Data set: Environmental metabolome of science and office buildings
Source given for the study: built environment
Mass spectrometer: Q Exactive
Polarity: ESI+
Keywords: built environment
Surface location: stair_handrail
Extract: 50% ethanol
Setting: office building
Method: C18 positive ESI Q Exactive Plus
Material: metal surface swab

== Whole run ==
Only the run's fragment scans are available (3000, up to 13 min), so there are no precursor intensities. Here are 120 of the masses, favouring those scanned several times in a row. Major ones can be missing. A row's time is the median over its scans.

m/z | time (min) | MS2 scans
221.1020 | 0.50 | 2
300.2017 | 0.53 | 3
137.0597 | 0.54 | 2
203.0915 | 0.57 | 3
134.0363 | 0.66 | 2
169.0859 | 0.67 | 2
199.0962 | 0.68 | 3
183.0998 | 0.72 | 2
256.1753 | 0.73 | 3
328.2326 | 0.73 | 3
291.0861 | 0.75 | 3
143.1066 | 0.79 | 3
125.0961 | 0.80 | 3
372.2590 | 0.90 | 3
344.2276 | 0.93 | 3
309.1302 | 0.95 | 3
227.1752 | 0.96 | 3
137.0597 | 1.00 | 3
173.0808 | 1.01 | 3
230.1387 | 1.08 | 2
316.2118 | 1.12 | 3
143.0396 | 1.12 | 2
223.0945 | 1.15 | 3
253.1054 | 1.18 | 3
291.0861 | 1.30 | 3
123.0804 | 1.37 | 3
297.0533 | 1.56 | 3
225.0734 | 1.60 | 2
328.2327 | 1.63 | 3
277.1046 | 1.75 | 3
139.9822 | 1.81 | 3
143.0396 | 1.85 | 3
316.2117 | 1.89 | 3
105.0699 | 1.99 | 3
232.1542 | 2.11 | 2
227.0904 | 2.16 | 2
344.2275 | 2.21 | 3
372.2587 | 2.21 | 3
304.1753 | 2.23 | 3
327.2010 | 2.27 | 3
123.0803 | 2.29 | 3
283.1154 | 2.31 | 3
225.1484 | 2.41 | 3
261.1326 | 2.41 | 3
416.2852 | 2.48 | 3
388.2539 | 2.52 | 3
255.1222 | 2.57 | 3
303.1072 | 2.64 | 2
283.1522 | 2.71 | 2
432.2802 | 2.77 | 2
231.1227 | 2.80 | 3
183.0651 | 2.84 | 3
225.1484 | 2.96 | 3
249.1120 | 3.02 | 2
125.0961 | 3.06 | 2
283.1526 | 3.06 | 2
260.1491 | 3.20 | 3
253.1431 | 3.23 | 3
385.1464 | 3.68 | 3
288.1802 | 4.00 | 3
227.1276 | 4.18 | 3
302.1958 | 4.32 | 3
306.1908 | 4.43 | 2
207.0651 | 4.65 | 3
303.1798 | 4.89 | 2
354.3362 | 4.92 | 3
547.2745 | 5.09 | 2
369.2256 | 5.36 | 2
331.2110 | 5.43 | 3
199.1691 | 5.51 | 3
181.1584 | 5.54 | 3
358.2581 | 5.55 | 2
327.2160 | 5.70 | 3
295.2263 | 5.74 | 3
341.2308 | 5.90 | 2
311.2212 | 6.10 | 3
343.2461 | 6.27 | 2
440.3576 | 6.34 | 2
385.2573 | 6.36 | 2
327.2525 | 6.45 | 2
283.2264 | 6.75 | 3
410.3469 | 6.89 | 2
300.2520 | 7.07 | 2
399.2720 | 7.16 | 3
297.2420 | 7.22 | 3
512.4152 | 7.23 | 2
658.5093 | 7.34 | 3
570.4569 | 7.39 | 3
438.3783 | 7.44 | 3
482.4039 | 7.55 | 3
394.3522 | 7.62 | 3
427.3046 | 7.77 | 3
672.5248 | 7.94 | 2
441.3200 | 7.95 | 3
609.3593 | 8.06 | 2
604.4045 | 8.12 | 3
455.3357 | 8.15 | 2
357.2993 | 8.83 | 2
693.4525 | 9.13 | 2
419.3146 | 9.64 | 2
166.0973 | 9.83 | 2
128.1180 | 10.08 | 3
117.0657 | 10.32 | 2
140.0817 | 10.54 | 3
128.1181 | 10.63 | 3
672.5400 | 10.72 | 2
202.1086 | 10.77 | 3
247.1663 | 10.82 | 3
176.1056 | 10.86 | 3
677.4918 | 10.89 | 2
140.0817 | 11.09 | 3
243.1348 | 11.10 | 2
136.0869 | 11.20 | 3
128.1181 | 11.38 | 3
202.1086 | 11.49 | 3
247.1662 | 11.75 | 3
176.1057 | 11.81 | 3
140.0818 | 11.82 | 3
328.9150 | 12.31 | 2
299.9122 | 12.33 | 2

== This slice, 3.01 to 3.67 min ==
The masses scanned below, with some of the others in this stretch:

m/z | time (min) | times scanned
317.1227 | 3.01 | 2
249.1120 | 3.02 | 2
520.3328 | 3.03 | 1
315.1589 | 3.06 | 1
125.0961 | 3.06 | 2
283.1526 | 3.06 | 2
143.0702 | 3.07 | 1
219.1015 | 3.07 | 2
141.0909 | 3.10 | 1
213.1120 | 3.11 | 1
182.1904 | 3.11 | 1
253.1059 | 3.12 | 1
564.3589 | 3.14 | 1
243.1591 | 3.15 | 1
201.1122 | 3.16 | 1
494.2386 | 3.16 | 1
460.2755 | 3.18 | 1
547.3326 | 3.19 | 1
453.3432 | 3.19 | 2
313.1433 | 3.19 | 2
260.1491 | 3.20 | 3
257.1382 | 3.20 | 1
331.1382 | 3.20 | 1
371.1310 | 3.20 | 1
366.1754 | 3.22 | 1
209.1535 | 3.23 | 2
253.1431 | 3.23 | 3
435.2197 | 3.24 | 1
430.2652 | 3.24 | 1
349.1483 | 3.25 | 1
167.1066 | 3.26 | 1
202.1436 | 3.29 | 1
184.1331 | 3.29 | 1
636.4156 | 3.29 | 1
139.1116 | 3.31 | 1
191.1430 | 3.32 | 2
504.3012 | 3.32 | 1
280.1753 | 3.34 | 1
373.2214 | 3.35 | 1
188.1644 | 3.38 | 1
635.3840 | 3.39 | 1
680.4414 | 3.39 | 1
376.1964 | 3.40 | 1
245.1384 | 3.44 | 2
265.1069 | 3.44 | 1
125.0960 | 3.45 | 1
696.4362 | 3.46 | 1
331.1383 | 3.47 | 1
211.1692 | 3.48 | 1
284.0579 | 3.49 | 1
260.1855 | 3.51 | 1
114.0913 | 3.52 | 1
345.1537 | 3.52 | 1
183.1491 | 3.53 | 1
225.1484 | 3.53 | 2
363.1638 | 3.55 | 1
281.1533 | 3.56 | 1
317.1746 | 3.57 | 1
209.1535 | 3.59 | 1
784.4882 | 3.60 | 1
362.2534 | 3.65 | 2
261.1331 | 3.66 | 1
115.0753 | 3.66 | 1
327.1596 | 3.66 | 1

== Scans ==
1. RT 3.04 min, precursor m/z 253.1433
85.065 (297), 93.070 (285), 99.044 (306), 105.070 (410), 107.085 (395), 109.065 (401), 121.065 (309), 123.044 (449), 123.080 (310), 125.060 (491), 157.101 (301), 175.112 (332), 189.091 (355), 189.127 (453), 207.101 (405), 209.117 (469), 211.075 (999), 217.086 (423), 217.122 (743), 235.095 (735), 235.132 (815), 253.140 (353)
The ion is C14H21O4+. This scan alone may not settle the call.
Peak formulas, by exact mass: m/z 85.065 C5H9O+ | m/z 93.070 C7H9+ | m/z 99.044 C5H7O2+ | m/z 105.070 C8H9+ | m/z 107.085 C8H11+ | m/z 109.065 C7H9O+ | m/z 121.065 C8H9O+ | m/z 123.044 C7H7O2+ | m/z 123.080 C8H11O+ | m/z 125.060 C7H9O2+ | m/z 157.101 C12H13+ | m/z 175.112 C12H15O+ (C2H6O3 lost) | m/z 189.091 C12H13O2+ | m/z 189.127 C13H17O+ (CH2O2 + H2O lost) | m/z 207.101 C12H15O3+ (C2H6O lost) | m/z 209.117 C12H17O3+ (C2H4O lost) | m/z 217.122 C14H17O2+ (2 H2O lost) | m/z 235.132 C14H19O3+ (H2O lost)

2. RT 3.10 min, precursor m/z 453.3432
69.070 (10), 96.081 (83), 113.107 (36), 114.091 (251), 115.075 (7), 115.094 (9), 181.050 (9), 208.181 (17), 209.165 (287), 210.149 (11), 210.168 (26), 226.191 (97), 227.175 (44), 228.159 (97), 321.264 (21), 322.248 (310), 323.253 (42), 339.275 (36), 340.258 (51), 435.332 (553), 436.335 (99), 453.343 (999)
The ion is C24H45N4O4+. Likely class: Lactams.
Peak formulas, by exact mass: m/z 96.081 C6H10N+ | m/z 113.107 C6H13N2+ | m/z 114.091 C6H12NO+ | m/z 209.165 C12H21N2O+ | m/z 226.191 C12H24N3O+ | m/z 227.175 C12H23N2O2+ | m/z 228.159 C12H22NO3+ | m/z 322.248 C18H32N3O2+ | m/z 339.275 C18H35N4O2+ | m/z 340.258 C18H34N3O3+ | m/z 435.332 C24H43N4O3+ (H2O lost) | m/z 453.343 C24H45N4O4+ precursor

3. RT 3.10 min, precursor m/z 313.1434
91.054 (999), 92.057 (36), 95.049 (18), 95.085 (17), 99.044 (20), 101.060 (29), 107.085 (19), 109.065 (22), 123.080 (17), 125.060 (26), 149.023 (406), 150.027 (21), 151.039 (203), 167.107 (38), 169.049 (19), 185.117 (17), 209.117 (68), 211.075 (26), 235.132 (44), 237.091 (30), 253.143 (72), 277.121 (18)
The ion is C19H21O4+.
Peak formulas, by exact mass: m/z 91.054 C7H7+ | m/z 149.023 C8H5O3+ | m/z 151.039 C8H7O3+ | m/z 209.117 C12H17O3+

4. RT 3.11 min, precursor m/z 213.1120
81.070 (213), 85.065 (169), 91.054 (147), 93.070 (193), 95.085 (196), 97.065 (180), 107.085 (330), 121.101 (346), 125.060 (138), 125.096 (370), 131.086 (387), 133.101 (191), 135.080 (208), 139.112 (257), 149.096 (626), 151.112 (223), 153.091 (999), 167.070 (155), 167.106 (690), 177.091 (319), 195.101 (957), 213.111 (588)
The ion is C11H17O4+.
Peak formulas, by exact mass: m/z 81.070 C6H9+ | m/z 85.065 C5H9O+ | m/z 91.054 C7H7+ | m/z 93.070 C7H9+ | m/z 95.085 C7H11+ | m/z 97.065 C6H9O+ | m/z 107.085 C8H11+ | m/z 121.101 C9H13+ (C2H4O4 lost) | m/z 125.060 C7H9O2+ (C4H8O2 lost) | m/z 125.096 C8H13O+ (C3H4O3 lost) | m/z 131.086 C10H11+ | m/z 133.101 C10H13+ (CH4O4 lost) | m/z 135.080 C9H11O+ (C2H6O3 lost) | m/z 139.112 C9H15O+ (C2H2O3 lost) | m/z 149.096 C10H13O+ (CH2O2 + H2O lost) | m/z 151.112 C10H15O+ (CH2O3 lost) | m/z 153.091 C9H13O2+ (C2H4O2 lost) | m/z 167.070 C9H11O3+ (C2H6O lost) | m/z 167.106 C10H15O2+ (CH2O2 lost) | m/z 177.091 C11H13O2+ (2 H2O lost) | m/z 195.101 C11H15O3+ (H2O lost) | m/z 213.111 C11H17O4+ precursor

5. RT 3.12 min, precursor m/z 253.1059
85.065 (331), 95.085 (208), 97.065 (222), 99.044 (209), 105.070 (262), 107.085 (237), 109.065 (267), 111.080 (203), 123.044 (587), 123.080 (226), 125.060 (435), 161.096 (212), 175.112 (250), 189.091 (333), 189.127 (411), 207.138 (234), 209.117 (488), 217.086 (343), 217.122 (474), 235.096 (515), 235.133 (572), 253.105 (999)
Neutral losses: H2O to 235.096, 2 H2O to 217.086, CO2 to 209.117, CH2O2 + H2O to 189.091. Low-mass fragments fit 125.060 C7H9O2+, 123.080 C8H11O+, 123.044 C7H7O2+, 111.080 C7H11O+, 109.065 C7H9O+, 107.085 C8H11+, 105.070 C8H9+, 99.044 C5H7O2+, 97.065 C6H9O+, 95.085 C7H11+, 85.065 C5H9O+.

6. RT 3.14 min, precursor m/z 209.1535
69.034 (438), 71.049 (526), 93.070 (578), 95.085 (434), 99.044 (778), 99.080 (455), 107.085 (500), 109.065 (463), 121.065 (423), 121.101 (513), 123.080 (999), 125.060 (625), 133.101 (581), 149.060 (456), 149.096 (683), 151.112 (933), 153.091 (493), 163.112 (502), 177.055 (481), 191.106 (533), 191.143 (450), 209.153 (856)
The ion is C13H21O2+.
Peak formulas, by exact mass: m/z 69.034 C4H5O+ | m/z 71.049 C4H7O+ | m/z 93.070 C7H9+ | m/z 95.085 C7H11+ | m/z 99.044 C5H7O2+ | m/z 99.080 C6H11O+ | m/z 107.085 C8H11+ | m/z 109.065 C7H9O+ | m/z 121.065 C8H9O+ (C5H12O lost) | m/z 121.101 C9H13+ (C4H8O2 lost) | m/z 123.080 C8H11O+ (C5H10O lost) | m/z 125.060 C7H9O2+ (C6H12 lost) | m/z 133.101 C10H13+ (C3H8O2 lost) | m/z 149.096 C10H13O+ (C3H8O lost) | m/z 151.112 C10H15O+ (C3H6O lost) | m/z 153.091 C9H13O2+ (C4H8 lost) | m/z 163.112 C11H15O+ (C2H6O lost) | m/z 191.143 C13H19O+ (H2O lost) | m/z 209.153 C13H21O2+ precursor

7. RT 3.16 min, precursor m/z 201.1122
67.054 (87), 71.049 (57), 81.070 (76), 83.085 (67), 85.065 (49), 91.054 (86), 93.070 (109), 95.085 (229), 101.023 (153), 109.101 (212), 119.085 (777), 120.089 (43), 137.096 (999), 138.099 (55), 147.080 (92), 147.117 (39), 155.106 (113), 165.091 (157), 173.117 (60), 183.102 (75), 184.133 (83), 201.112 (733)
The ion is C10H17O4+. Possibly formed in the source.
Peak formulas, by exact mass: m/z 67.054 C5H7+ | m/z 71.049 C4H7O+ | m/z 81.070 C6H9+ | m/z 83.085 C6H11+ | m/z 85.065 C5H9O+ | m/z 91.054 C7H7+ | m/z 93.070 C7H9+ | m/z 95.085 C7H11+ | m/z 101.023 C4H5O3+ | m/z 109.101 C8H13+ (C2H4O4 lost) | m/z 119.085 C9H11+ | m/z 137.096 C9H13O+ (CH2O2 + H2O lost) | m/z 147.080 C10H11O+ (3 H2O lost) | m/z 155.106 C9H15O2+ (CH2O2 lost) | m/z 165.091 C10H13O2+ (2 H2O lost) | m/z 173.117 C9H17O3+ (CO lost) | m/z 183.102 C10H15O3+ (H2O lost) | m/z 201.112 C10H17O4+ precursor

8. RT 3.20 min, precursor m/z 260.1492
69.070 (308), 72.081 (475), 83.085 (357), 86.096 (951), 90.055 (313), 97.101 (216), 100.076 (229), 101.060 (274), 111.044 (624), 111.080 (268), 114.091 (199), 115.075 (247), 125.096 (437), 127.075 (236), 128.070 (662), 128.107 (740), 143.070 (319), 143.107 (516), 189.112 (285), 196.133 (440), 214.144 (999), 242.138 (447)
C12H22NO5+; most likely C12H21NO5 as [M+H]+. No structure assigned. Likely class: Carboxylic acids and derivatives.
Peak formulas, by exact mass: m/z 69.070 C5H9+ | m/z 72.081 C4H10N+ | m/z 83.085 C6H11+ | m/z 86.096 C5H12N+ | m/z 90.055 C3H8NO2+ | m/z 97.101 C7H13+ | m/z 100.076 C5H10NO+ | m/z 101.060 C5H9O2+ | m/z 111.044 C6H7O2+ | m/z 111.080 C7H11O+ | m/z 114.091 C6H12NO+ | m/z 115.075 C6H11O2+ | m/z 125.096 C8H13O+ | m/z 127.075 C7H11O2+ | m/z 128.070 C6H10NO2+ | m/z 128.107 C7H14NO+ | m/z 143.070 C7H11O3+ | m/z 143.107 C8H15O2+ | m/z 189.112 C9H17O4+ (C3H5NO lost) | m/z 196.133 C11H18NO2+ (CH2O2 + H2O lost) | m/z 214.144 C11H20NO3+ (CH2O2 lost) | m/z 242.138 C12H20NO4+ (H2O lost)
Candidates for C12H21NO5 [M+H]+, with the chance of each: 0.05 CC(NC(=O)CCCCCCCC(=O)O)C(=O)O (in silico) | 0.05 CCC(C)C(NC(=O)CCCCC(=O)O)C(=O)O (in silico) | 0.03 6-[(1-carboxy-3-methylbutyl)amino]-6-oxohexanoic acid, CC(C)CC(NC(=O)CCCCC(=O)O)C(=O)O (in silico) | 0.87 something else

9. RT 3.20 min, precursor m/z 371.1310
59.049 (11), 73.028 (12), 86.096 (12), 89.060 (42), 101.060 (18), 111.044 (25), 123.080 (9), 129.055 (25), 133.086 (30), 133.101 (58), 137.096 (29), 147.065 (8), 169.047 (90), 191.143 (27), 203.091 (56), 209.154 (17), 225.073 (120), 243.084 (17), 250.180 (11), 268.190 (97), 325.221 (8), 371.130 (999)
[M+Na]+ of C15H24O9; a weak lead is O=C(O)CCCCC(=O)OCC(CO)OC(=O)CCCCC(=O)O or something close to it.
Peak formulas, by exact mass: m/z 59.049 C3H7O+ | m/z 73.028 C3H5O2+ | m/z 89.060 C4H9O2+ | m/z 101.060 C5H9O2+ | m/z 111.044 C6H7O2+ | m/z 123.080 C8H11O+ | m/z 129.055 C6H9O3+ | m/z 133.086 C6H13O3+ | m/z 133.101 C10H13+ | m/z 137.096 C9H13O+ | m/z 147.065 C6H11O4+ | m/z 169.047 C6H10NaO4+ | m/z 191.143 C13H19O+ | m/z 203.091 C9H15O5+ | m/z 209.154 C13H21O2+ | m/z 225.073 C9H14NaO5+ | m/z 243.084 C9H16NaO6+ | m/z 371.130 C15H24NaO9+ precursor
Candidates for C15H24O9 [M+Na]+, with the chance of each: 0.26 O=C(O)CCCCC(=O)OCC(CO)OC(=O)CCCCC(=O)O | 0.74 something else

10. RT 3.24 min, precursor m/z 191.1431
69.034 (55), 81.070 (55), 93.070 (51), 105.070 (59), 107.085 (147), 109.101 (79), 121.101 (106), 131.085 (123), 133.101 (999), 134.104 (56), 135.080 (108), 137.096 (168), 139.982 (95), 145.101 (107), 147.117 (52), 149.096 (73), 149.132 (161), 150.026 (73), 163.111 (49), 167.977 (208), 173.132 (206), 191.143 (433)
The ion is C13H19O+. Possibly formed in the source.
Peak formulas, by exact mass: m/z 69.034 C4H5O+ | m/z 81.070 C6H9+ | m/z 93.070 C7H9+ (C6H10O lost) | m/z 105.070 C8H9+ (C5H10O lost) | m/z 107.085 C8H11+ (C5H8O lost) | m/z 109.101 C8H13+ (C5H6O lost) | m/z 121.101 C9H13+ (C4H6O lost) | m/z 131.085 C10H11+ (C3H8O lost) | m/z 133.101 C10H13+ (C3H6O lost) | m/z 135.080 C9H11O+ (C4H8 lost) | m/z 137.096 C9H13O+ (C4H6 lost) | m/z 145.101 C11H13+ (C2H6O lost) | m/z 147.117 C11H15+ (C2H4O lost) | m/z 149.096 C10H13O+ (C3H6 lost) | m/z 149.132 C11H17+ (C2H2O lost) | m/z 163.111 C11H15O+ (C2H4 lost) | m/z 173.132 C13H17+ (H2O lost) | m/z 191.143 C13H19O+ precursor

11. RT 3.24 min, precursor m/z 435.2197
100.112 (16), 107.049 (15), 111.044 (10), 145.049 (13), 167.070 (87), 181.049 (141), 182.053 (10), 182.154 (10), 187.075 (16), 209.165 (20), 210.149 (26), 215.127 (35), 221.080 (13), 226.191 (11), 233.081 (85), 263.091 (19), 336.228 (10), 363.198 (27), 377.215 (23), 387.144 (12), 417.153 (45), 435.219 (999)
C18H36NaO10+; most likely C18H36O10 as [M+Na]+. No structure assigned. Another ion of the same compound would help confirm this.
Peak formulas, by exact mass: m/z 107.049 C7H7O+ | m/z 111.044 C6H7O2+ | m/z 145.049 C6H9O4+ | m/z 167.070 C9H11O3+ | m/z 181.049 C9H9O4+ | m/z 187.075 C12H11O2+ | m/z 215.127 C11H19O4+ | m/z 221.080 C12H13O4+ | m/z 233.081 C13H13O4+ | m/z 363.198 C15H32NaO8+ (C3H4O2 lost) | m/z 435.219 C18H36NaO10+ precursor

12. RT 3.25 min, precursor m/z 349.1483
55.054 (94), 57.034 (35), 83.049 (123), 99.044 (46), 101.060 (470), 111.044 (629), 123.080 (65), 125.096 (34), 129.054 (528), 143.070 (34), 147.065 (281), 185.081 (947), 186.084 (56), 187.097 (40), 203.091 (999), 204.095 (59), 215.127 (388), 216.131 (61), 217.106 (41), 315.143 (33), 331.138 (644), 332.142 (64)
Elutes with scan 9, and the two masses fit one molecule, C15H24O9, as [M+Na]+ there and [M+H]+ here. The ion is then C15H25O9+.
Peak formulas, by exact mass: m/z 55.054 C4H7+ | m/z 83.049 C5H7O+ | m/z 99.044 C5H7O2+ | m/z 101.060 C5H9O2+ | m/z 111.044 C6H7O2+ | m/z 123.080 C8H11O+ | m/z 129.054 C6H9O3+ | m/z 147.065 C6H11O4+ | m/z 185.081 C9H13O4+ | m/z 187.097 C9H15O4+ | m/z 203.091 C9H15O5+ | m/z 215.127 C11H19O4+ | m/z 217.106 C10H17O5+ | m/z 331.138 C15H23O8+ (H2O lost)

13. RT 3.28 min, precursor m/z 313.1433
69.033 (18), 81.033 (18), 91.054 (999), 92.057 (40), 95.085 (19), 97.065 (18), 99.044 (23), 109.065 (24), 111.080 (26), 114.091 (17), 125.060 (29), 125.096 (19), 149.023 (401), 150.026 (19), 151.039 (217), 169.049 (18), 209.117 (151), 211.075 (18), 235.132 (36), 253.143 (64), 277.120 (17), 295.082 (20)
[M+H]+ of C19H20O4; a weak lead is Benzyl butyl phthalate, CCCCOC(=O)c1ccccc1C(=O)OCc1ccccc1 or something close to it.
Peak formulas, by exact mass: m/z 91.054 C7H7+ | m/z 149.023 C8H5O3+ | m/z 151.039 C8H7O3+ | m/z 209.117 C12H17O3+

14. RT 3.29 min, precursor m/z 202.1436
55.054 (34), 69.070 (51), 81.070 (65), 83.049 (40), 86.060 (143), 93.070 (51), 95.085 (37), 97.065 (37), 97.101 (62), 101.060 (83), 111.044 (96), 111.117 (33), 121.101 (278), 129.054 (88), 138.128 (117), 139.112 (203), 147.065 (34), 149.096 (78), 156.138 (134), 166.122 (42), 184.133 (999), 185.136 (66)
[M+H]+ of C10H19NO3; best candidate, uncertain: 10-amino-10-oxodecanoic acid, NC(=O)CCCCCCCCC(=O)O. Likely class: Fatty Acyls.
Peak formulas, by exact mass: m/z 69.070 C5H9+ | m/z 81.070 C6H9+ | m/z 86.060 C4H8NO+ | m/z 93.070 C7H9+ | m/z 97.101 C7H13+ | m/z 101.060 C5H9O2+ | m/z 111.044 C6H7O2+ | m/z 121.101 C9H13+ | m/z 129.054 C6H9O3+ (C4H11N lost) | m/z 138.128 C9H16N+ (CH2O2 + H2O lost) | m/z 139.112 C9H15O+ (CH5NO2 lost) | m/z 149.096 C10H13O+ (2 H2O + NH3 lost) | m/z 156.138 C9H18NO+ (CH2O2 lost) | m/z 166.122 C10H16NO+ (2 H2O lost) | m/z 184.133 C10H18NO2+ (H2O lost)
Candidates for C10H19NO3 [M+H]+, with the chance of each: 0.60 10-amino-10-oxodecanoic acid, NC(=O)CCCCCCCCC(=O)O | 0.08 8-amino-3,6-dimethyl-8-oxooctanoic acid, CC(CCC(C)CC(=O)O)CC(N)=O | 0.32 something else

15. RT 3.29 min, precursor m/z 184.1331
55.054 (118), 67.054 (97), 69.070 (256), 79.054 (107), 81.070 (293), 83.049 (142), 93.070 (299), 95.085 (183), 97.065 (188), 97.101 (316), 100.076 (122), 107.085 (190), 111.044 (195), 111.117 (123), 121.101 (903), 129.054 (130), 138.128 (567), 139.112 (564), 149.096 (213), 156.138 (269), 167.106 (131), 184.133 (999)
Elutes with scan 14, and the two masses fit one molecule, C10H19NO3, as [M+H]+ there and [M+H-H2O]+ here. That would make the ion C10H18NO2+.
Peak formulas, by exact mass: m/z 55.054 C4H7+ | m/z 67.054 C5H7+ | m/z 69.070 C5H9+ | m/z 79.054 C6H7+ | m/z 81.070 C6H9+ | m/z 83.049 C5H7O+ | m/z 93.070 C7H9+ (C3H9NO2 lost) | m/z 95.085 C7H11+ (C3H7NO2 lost) | m/z 97.065 C6H9O+ (C4H9NO lost) | m/z 97.101 C7H13+ (C3H5NO2 lost) | m/z 100.076 C5H10NO+ (C5H8O lost) | m/z 107.085 C8H11+ (C2H7NO2 lost) | m/z 111.044 C6H7O2+ (C4H11N lost) | m/z 111.117 C8H15+ (C2H3NO2 lost) | m/z 121.101 C9H13+ (CH5NO2 lost) | m/z 138.128 C9H16N+ (CH2O2 lost) | m/z 139.112 C9H15O+ (CH3NO lost) | m/z 149.096 C10H13O+ (H2O + NH3 lost) | m/z 156.138 C9H18NO+ (CO lost) | m/z 167.106 C10H15O2+ (NH3 lost) | m/z 184.133 C10H18NO2+ precursor

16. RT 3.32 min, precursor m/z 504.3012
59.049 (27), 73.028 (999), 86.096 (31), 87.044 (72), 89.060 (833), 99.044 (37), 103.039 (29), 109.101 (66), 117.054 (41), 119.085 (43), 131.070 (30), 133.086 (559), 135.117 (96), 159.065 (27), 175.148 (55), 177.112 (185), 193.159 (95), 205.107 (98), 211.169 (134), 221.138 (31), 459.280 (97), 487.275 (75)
C21H46NO12+; most likely C21H42O12 as [M+NH4]+. No structure assigned. Likely class: Carboxylic acids and derivatives.
Peak formulas, by exact mass: m/z 73.028 C3H5O2+ | m/z 87.044 C4H7O2+ | m/z 89.060 C4H9O2+ | m/z 109.101 C8H13+ | m/z 117.054 C5H9O3+ | m/z 119.085 C9H11+ | m/z 133.086 C6H13O3+ | m/z 135.117 C10H15+ | m/z 175.148 C13H19+ | m/z 177.112 C8H17O4+ | m/z 193.159 C13H21O+ | m/z 205.107 C9H17O5+ | m/z 211.169 C13H23O2+ | m/z 459.280 C20H43O11+ (CH3NO lost) | m/z 487.275 C21H43O12+ (NH3 lost)

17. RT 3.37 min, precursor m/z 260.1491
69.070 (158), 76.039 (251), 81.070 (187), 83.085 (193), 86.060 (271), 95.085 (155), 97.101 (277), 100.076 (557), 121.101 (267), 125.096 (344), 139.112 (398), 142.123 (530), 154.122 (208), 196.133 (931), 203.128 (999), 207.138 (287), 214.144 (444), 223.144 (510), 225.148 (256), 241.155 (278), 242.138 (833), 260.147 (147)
[M+H]+ of C12H21NO5; best candidate, uncertain: 10-(carboxymethylamino)-10-oxodecanoic acid, O=C(O)CCCCCCCCC(=O)NCC(=O)O.
Peak formulas, by exact mass: m/z 69.070 C5H9+ | m/z 76.039 C2H6NO2+ | m/z 81.070 C6H9+ | m/z 83.085 C6H11+ | m/z 86.060 C4H8NO+ | m/z 95.085 C7H11+ | m/z 97.101 C7H13+ | m/z 100.076 C5H10NO+ | m/z 121.101 C9H13+ | m/z 125.096 C8H13O+ | m/z 139.112 C9H15O+ | m/z 142.123 C8H16NO+ | m/z 154.122 C9H16NO+ | m/z 196.133 C11H18NO2+ (CH2O2 + H2O lost) | m/z 203.128 C10H19O4+ (C2H3NO lost) | m/z 214.144 C11H20NO3+ (CH2O2 lost) | m/z 242.138 C12H20NO4+ (H2O lost) | m/z 260.147 C12H22NO5+ precursor
Candidates for C12H21NO5 [M+H]+, with the chance of each: 0.63 10-(carboxymethylamino)-10-oxodecanoic acid, O=C(O)CCCCCCCCC(=O)NCC(=O)O | 0.37 something else

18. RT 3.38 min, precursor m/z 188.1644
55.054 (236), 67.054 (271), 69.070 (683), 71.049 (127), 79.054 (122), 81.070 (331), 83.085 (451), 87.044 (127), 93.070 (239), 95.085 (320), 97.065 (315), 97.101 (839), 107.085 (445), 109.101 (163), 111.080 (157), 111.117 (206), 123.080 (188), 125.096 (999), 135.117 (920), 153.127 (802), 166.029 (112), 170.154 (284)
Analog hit: 10-Hydroxydecanoic acid | O=C(O)CCCCCCCCCO | [M+H]+ | delta -0.9840 | +HN -O. Ion C10H22NO2+, neutral C10H21NO2. Treat the relationship as a lead only.
Peak formulas, by exact mass: m/z 55.054 C4H7+ | m/z 67.054 C5H7+ | m/z 69.070 C5H9+ | m/z 71.049 C4H7O+ | m/z 79.054 C6H7+ | m/z 81.070 C6H9+ | m/z 83.085 C6H11+ | m/z 87.044 C4H7O2+ | m/z 93.070 C7H9+ | m/z 95.085 C7H11+ | m/z 97.065 C6H9O+ | m/z 107.085 C8H11+ | m/z 109.101 C8H13+ | m/z 111.080 C7H11O+ | m/z 111.117 C8H15+ (C2H7NO2 lost) | m/z 135.117 C10H15+ (2 H2O + NH3 lost) | m/z 153.127 C10H17O+ (H2O + NH3 lost)

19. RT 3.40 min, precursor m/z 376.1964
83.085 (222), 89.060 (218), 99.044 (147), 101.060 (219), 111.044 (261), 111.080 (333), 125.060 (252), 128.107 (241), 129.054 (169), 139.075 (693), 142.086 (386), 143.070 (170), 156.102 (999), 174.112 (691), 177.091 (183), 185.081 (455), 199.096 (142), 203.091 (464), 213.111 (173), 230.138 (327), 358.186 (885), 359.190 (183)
The ion is C17H30NO8+.
Peak formulas, by exact mass: m/z 83.085 C6H11+ | m/z 89.060 C4H9O2+ | m/z 99.044 C5H7O2+ | m/z 101.060 C5H9O2+ | m/z 111.044 C6H7O2+ | m/z 111.080 C7H11O+ | m/z 125.060 C7H9O2+ | m/z 128.107 C7H14NO+ | m/z 129.054 C6H9O3+ | m/z 139.075 C8H11O2+ | m/z 142.086 C7H12NO2+ | m/z 143.070 C7H11O3+ | m/z 156.102 C8H14NO2+ | m/z 174.112 C8H16NO3+ | m/z 177.091 C11H13O2+ | m/z 185.081 C9H13O4+ | m/z 199.096 C10H15O4+ | m/z 203.091 C9H15O5+ | m/z 213.111 C11H17O4+ | m/z 230.138 C11H20NO4+ | m/z 358.186 C17H28NO7+ (H2O lost)

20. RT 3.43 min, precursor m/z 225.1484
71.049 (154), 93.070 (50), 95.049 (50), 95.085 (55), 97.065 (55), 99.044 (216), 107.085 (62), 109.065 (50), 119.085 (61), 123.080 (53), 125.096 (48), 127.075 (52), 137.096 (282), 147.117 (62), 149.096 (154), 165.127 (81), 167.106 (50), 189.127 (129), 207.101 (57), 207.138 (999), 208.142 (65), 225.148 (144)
The ion is C13H21O3+.
Peak formulas, by exact mass: m/z 71.049 C4H7O+ | m/z 93.070 C7H9+ | m/z 95.049 C6H7O+ | m/z 95.085 C7H11+ | m/z 97.065 C6H9O+ | m/z 99.044 C5H7O2+ | m/z 107.085 C8H11+ | m/z 109.065 C7H9O+ | m/z 119.085 C9H11+ | m/z 123.080 C8H11O+ | m/z 125.096 C8H13O+ | m/z 127.075 C7H11O2+ (C6H10O lost) | m/z 137.096 C9H13O+ (C4H8O2 lost) | m/z 147.117 C11H15+ (C2H6O3 lost) | m/z 149.096 C10H13O+ (C3H8O2 lost) | m/z 165.127 C11H17O+ (C2H4O2 lost) | m/z 167.106 C10H15O2+ (C3H6O lost) | m/z 189.127 C13H17O+ (2 H2O lost) | m/z 207.138 C13H19O2+ (H2O lost) | m/z 225.148 C13H21O3+ precursor

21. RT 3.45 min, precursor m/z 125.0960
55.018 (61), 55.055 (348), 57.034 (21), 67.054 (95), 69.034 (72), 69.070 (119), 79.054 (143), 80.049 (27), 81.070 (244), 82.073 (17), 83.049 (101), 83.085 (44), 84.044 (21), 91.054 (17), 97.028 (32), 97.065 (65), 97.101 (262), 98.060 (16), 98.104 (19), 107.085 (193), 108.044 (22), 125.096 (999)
The ion is C8H13O+.
Peak formulas, by exact mass: m/z 55.018 C3H3O+ (C5H10 lost) | m/z 55.055 C4H7+ (C4H6O lost) | m/z 57.034 C3H5O+ (C5H8 lost) | m/z 67.054 C5H7+ (C3H6O lost) | m/z 69.034 C4H5O+ (C4H8 lost) | m/z 69.070 C5H9+ (C3H4O lost) | m/z 79.054 C6H7+ (C2H6O lost) | m/z 81.070 C6H9+ (C2H4O lost) | m/z 83.049 C5H7O+ (C3H6 lost) | m/z 83.085 C6H11+ (C2H2O lost) | m/z 91.054 C7H7+ | m/z 97.065 C6H9O+ (C2H4 lost) | m/z 97.101 C7H13+ (CO lost) | m/z 107.085 C8H11+ (H2O lost) | m/z 125.096 C8H13O+ precursor

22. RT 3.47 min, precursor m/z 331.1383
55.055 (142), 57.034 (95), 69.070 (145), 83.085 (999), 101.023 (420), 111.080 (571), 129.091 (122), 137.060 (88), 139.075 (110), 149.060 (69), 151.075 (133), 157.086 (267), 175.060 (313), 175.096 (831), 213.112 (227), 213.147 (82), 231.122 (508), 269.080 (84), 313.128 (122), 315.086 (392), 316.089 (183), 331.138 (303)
Best ion formula, uncertain: C15H23O8+.
Peak formulas, by exact mass: m/z 55.055 C4H7+ | m/z 57.034 C3H5O+ | m/z 69.070 C5H9+ | m/z 83.085 C6H11+ | m/z 101.023 C4H5O3+ | m/z 111.080 C7H11O+ | m/z 129.091 C7H13O2+ | m/z 137.060 C8H9O2+ | m/z 139.075 C8H11O2+ | m/z 149.060 C9H9O2+ | m/z 151.075 C9H11O2+ | m/z 157.086 C8H13O3+ | m/z 175.060 C7H11O5+ | m/z 175.096 C8H15O4+ | m/z 213.112 C11H17O4+ | m/z 231.122 C11H19O5+ | m/z 313.128 C15H21O7+ (H2O lost) | m/z 331.138 C15H23O8+ precursor

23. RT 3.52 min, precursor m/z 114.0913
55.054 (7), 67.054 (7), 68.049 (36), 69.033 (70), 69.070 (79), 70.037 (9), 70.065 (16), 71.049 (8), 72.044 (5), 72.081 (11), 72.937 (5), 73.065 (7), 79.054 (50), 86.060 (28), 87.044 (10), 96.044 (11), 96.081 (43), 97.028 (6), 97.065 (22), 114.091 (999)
The ion is C6H12NO+. Possibly formed in the source.
Peak formulas, by exact mass: m/z 55.054 C4H7+ (C2H5NO lost) | m/z 67.054 C5H7+ (CH5NO lost) | m/z 68.049 C4H6N+ (C2H6O lost) | m/z 69.033 C4H5O+ (C2H7N lost) | m/z 69.070 C5H9+ (CH3NO lost) | m/z 70.065 C4H8N+ (C2H4O lost) | m/z 71.049 C4H7O+ (C2H5N lost) | m/z 72.044 C3H6NO+ (C3H6 lost) | m/z 72.081 C4H10N+ (C2H2O lost) | m/z 73.065 C4H9O+ (C2H3N lost) | m/z 79.054 C6H7+ (H2O + NH3 lost) | m/z 86.060 C4H8NO+ (C2H4 lost) | m/z 96.081 C6H10N+ (H2O lost) | m/z 97.065 C6H9O+ (NH3 lost) | m/z 114.091 C6H12NO+ precursor

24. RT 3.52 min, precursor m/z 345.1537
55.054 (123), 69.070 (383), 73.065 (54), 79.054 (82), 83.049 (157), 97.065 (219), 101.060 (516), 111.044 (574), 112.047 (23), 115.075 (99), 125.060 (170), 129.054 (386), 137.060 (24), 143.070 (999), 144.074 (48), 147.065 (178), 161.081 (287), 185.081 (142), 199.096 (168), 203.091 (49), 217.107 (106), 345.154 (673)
Best ion formula, uncertain: C16H25O8+.
Peak formulas, by exact mass: m/z 55.054 C4H7+ | m/z 69.070 C5H9+ | m/z 73.065 C4H9O+ | m/z 79.054 C6H7+ | m/z 83.049 C5H7O+ | m/z 97.065 C6H9O+ | m/z 101.060 C5H9O2+ | m/z 111.044 C6H7O2+ | m/z 115.075 C6H11O2+ | m/z 125.060 C7H9O2+ | m/z 129.054 C6H9O3+ | m/z 143.070 C7H11O3+ | m/z 147.065 C6H11O4+ | m/z 161.081 C7H13O4+ | m/z 185.081 C9H13O4+ | m/z 199.096 C10H15O4+ | m/z 203.091 C9H15O5+ | m/z 217.107 C10H17O5+ | m/z 345.154 C16H25O8+ precursor

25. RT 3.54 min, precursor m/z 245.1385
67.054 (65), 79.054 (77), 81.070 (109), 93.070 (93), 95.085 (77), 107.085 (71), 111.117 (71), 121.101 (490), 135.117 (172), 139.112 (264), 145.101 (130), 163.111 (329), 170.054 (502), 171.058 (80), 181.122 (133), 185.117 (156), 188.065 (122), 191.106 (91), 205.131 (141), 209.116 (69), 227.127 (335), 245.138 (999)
C12H21O5+; most likely C12H20O5 as [M+H]+. No structure assigned.
Peak formulas, by exact mass: m/z 67.054 C5H7+ | m/z 79.054 C6H7+ | m/z 81.070 C6H9+ | m/z 93.070 C7H9+ | m/z 95.085 C7H11+ | m/z 107.085 C8H11+ | m/z 111.117 C8H15+ | m/z 121.101 C9H13+ | m/z 135.117 C10H15+ | m/z 139.112 C9H15O+ | m/z 145.101 C11H13+ | m/z 163.111 C11H15O+ | m/z 181.122 C11H17O2+ (CH2O2 + H2O lost) | m/z 185.117 C10H17O3+ (C2H4O2 lost) | m/z 191.106 C12H15O2+ (3 H2O lost) | m/z 209.116 C12H17O3+ (2 H2O lost) | m/z 227.127 C12H19O4+ (H2O lost) | m/z 245.138 C12H21O5+ precursor
Candidates for C12H20O5 [M+H]+, with the chance of each: 0.09 Pandangolide 1a, CC1CCCCCC(O)C(=O)C(O)CC(=O)O1 | 0.05 6-[5-(carboxymethyl)oxolan-2-yl]hexanoic acid, O=C(O)CCCCCC1CCC(CC(=O)O)O1 | 0.03 O=C(O)CCCCCCCC1OC(=O)CC1O | 0.83 something else

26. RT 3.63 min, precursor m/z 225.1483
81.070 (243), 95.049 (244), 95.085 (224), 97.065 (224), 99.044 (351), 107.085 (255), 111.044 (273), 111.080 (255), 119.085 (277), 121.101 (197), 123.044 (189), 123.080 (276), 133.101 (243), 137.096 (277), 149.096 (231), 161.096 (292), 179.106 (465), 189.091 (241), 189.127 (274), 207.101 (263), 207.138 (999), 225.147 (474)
C13H21O3+; most likely C13H20O3 as [M+H]+. No structure assigned.
Peak formulas, by exact mass: m/z 81.070 C6H9+ | m/z 95.049 C6H7O+ | m/z 95.085 C7H11+ | m/z 97.065 C6H9O+ | m/z 99.044 C5H7O2+ | m/z 107.085 C8H11+ | m/z 111.044 C6H7O2+ | m/z 111.080 C7H11O+ | m/z 119.085 C9H11+ | m/z 121.101 C9H13+ | m/z 123.044 C7H7O2+ | m/z 123.080 C8H11O+ | m/z 133.101 C10H13+ (C3H8O3 lost) | m/z 137.096 C9H13O+ (C4H8O2 lost) | m/z 149.096 C10H13O+ (C3H8O2 lost) | m/z 161.096 C11H13O+ | m/z 179.106 C11H15O2+ (C2H6O lost) | m/z 189.127 C13H17O+ (2 H2O lost) | m/z 207.138 C13H19O2+ (H2O lost) | m/z 225.147 C13H21O3+ precursor

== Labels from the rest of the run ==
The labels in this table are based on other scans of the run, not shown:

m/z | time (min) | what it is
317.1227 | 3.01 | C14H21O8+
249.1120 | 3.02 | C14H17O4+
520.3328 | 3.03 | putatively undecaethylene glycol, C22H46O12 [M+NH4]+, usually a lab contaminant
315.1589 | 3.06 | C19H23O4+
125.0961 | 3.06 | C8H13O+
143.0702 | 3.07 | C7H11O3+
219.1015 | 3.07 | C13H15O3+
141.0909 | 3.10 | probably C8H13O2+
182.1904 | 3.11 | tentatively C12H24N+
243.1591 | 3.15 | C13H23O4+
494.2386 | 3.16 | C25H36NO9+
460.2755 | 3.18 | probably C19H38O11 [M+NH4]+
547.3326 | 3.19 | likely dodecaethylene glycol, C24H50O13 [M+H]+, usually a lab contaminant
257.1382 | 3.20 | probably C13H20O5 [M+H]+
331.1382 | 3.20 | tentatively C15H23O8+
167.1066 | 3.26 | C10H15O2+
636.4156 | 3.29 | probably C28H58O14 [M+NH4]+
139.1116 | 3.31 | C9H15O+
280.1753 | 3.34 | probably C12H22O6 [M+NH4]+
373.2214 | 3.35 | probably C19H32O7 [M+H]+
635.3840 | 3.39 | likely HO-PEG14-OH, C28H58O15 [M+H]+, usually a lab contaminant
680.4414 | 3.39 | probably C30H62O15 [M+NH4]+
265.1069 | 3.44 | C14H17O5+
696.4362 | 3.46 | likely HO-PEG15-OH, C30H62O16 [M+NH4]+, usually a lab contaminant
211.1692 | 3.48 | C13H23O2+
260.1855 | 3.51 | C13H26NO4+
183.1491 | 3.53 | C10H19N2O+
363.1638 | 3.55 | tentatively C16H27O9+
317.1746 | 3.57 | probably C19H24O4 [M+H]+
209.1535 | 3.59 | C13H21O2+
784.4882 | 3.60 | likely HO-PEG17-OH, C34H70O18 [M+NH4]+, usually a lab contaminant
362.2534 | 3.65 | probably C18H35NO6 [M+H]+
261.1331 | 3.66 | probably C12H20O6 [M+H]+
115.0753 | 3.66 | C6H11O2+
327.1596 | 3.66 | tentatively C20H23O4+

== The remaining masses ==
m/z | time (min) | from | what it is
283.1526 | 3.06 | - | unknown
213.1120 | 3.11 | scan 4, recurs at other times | C11H17O4+ (perhaps background, or a peak's tail)
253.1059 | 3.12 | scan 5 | unknown
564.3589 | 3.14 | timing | probably [M+NH4]+ of the molecule that gives 547.3326 (likely dodecaethylene glycol), usually a lab contaminant
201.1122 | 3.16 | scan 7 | C10H17O4+
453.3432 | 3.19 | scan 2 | C24H45N4O4+
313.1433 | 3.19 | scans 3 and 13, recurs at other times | tentatively Benzyl butyl phthalate or an isomer, C19H20O4 [M+H]+, usually a lab contaminant (perhaps background, or a peak's tail)
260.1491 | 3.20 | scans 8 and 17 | tentatively 10-(carboxymethylamino)-10-oxodecanoic acid, C12H21NO5 [M+H]+
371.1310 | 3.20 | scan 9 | tentatively O=C(O)CCCCC(=O)OCC(CO)OC(=O)CCCCC(=O)O or an isomer, C15H24O9 [M+Na]+
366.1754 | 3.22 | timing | probably [M+NH4]+ of the molecule that gives 371.1310 (tentatively O=C(O)CCCCC(=O)OCC(CO)OC(=O)CCCCC(=O)O or an isomer)
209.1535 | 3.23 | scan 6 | C13H21O2+
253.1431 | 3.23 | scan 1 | probably C14H21O4+
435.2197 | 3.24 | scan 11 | probably C18H36O10 [M+Na]+
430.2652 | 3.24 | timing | probably [M+NH4]+ of the molecule that gives 435.2197 (C18H36O10)
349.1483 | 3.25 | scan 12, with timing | probably [M+H]+ of the molecule that gives 371.1310 (tentatively O=C(O)CCCCC(=O)OCC(CO)OC(=O)CCCCC(=O)O or an isomer)
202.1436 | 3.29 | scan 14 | tentatively 10-amino-10-oxodecanoic acid, C10H19NO3 [M+H]+
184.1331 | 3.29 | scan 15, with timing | probably [M+H-H2O]+ of the molecule that gives 202.1436 (tentatively 10-amino-10-oxodecanoic acid)
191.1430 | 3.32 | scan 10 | C13H19O+
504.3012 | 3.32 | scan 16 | probably C21H42O12 [M+NH4]+
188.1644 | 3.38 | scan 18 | probably C10H21NO2 [M+H]+
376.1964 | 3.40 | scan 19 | C17H30NO8+
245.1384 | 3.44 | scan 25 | probably C12H20O5 [M+H]+
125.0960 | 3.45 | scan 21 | C8H13O+
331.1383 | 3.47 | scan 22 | tentatively C15H23O8+
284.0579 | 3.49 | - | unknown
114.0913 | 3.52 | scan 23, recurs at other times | C6H12NO+ (perhaps background, or a peak's tail)
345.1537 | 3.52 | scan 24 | tentatively C16H25O8+
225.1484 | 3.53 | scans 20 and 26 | probably C13H20O3 [M+H]+
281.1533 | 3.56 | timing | probably [M+H-2H2O]+ of the molecule that gives 317.1746 (C19H24O4)

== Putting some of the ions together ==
- At 3.19 min, 2 masses probably come from one molecule, likely dodecaethylene glycol (C24H50O13), usually a lab contaminant: 547.3326 [M+H]+ and 564.3589 [M+NH4]+.
- At 3.20 min, 3 masses probably come from one molecule, tentatively O=C(O)CCCCC(=O)OCC(CO)OC(=O)CCCCC(=O)O or an isomer (C15H24O9): 371.1310 [M+Na]+, 349.1483 [M+H]+ and 366.1754 [M+NH4]+.
- At 3.24 min, 2 masses probably come from one molecule, C18H36O10: 435.2197 [M+Na]+ and 430.2652 [M+NH4]+.
- At 3.29 min, 2 masses probably come from one molecule, tentatively 10-amino-10-oxodecanoic acid (C10H19NO3): 202.1436 [M+H]+ and 184.1331 [M+H-H2O]+.
- At 3.57 min, 2 masses probably come from one molecule, C19H24O4: 317.1746 [M+H]+ and 281.1533 [M+H-2H2O]+.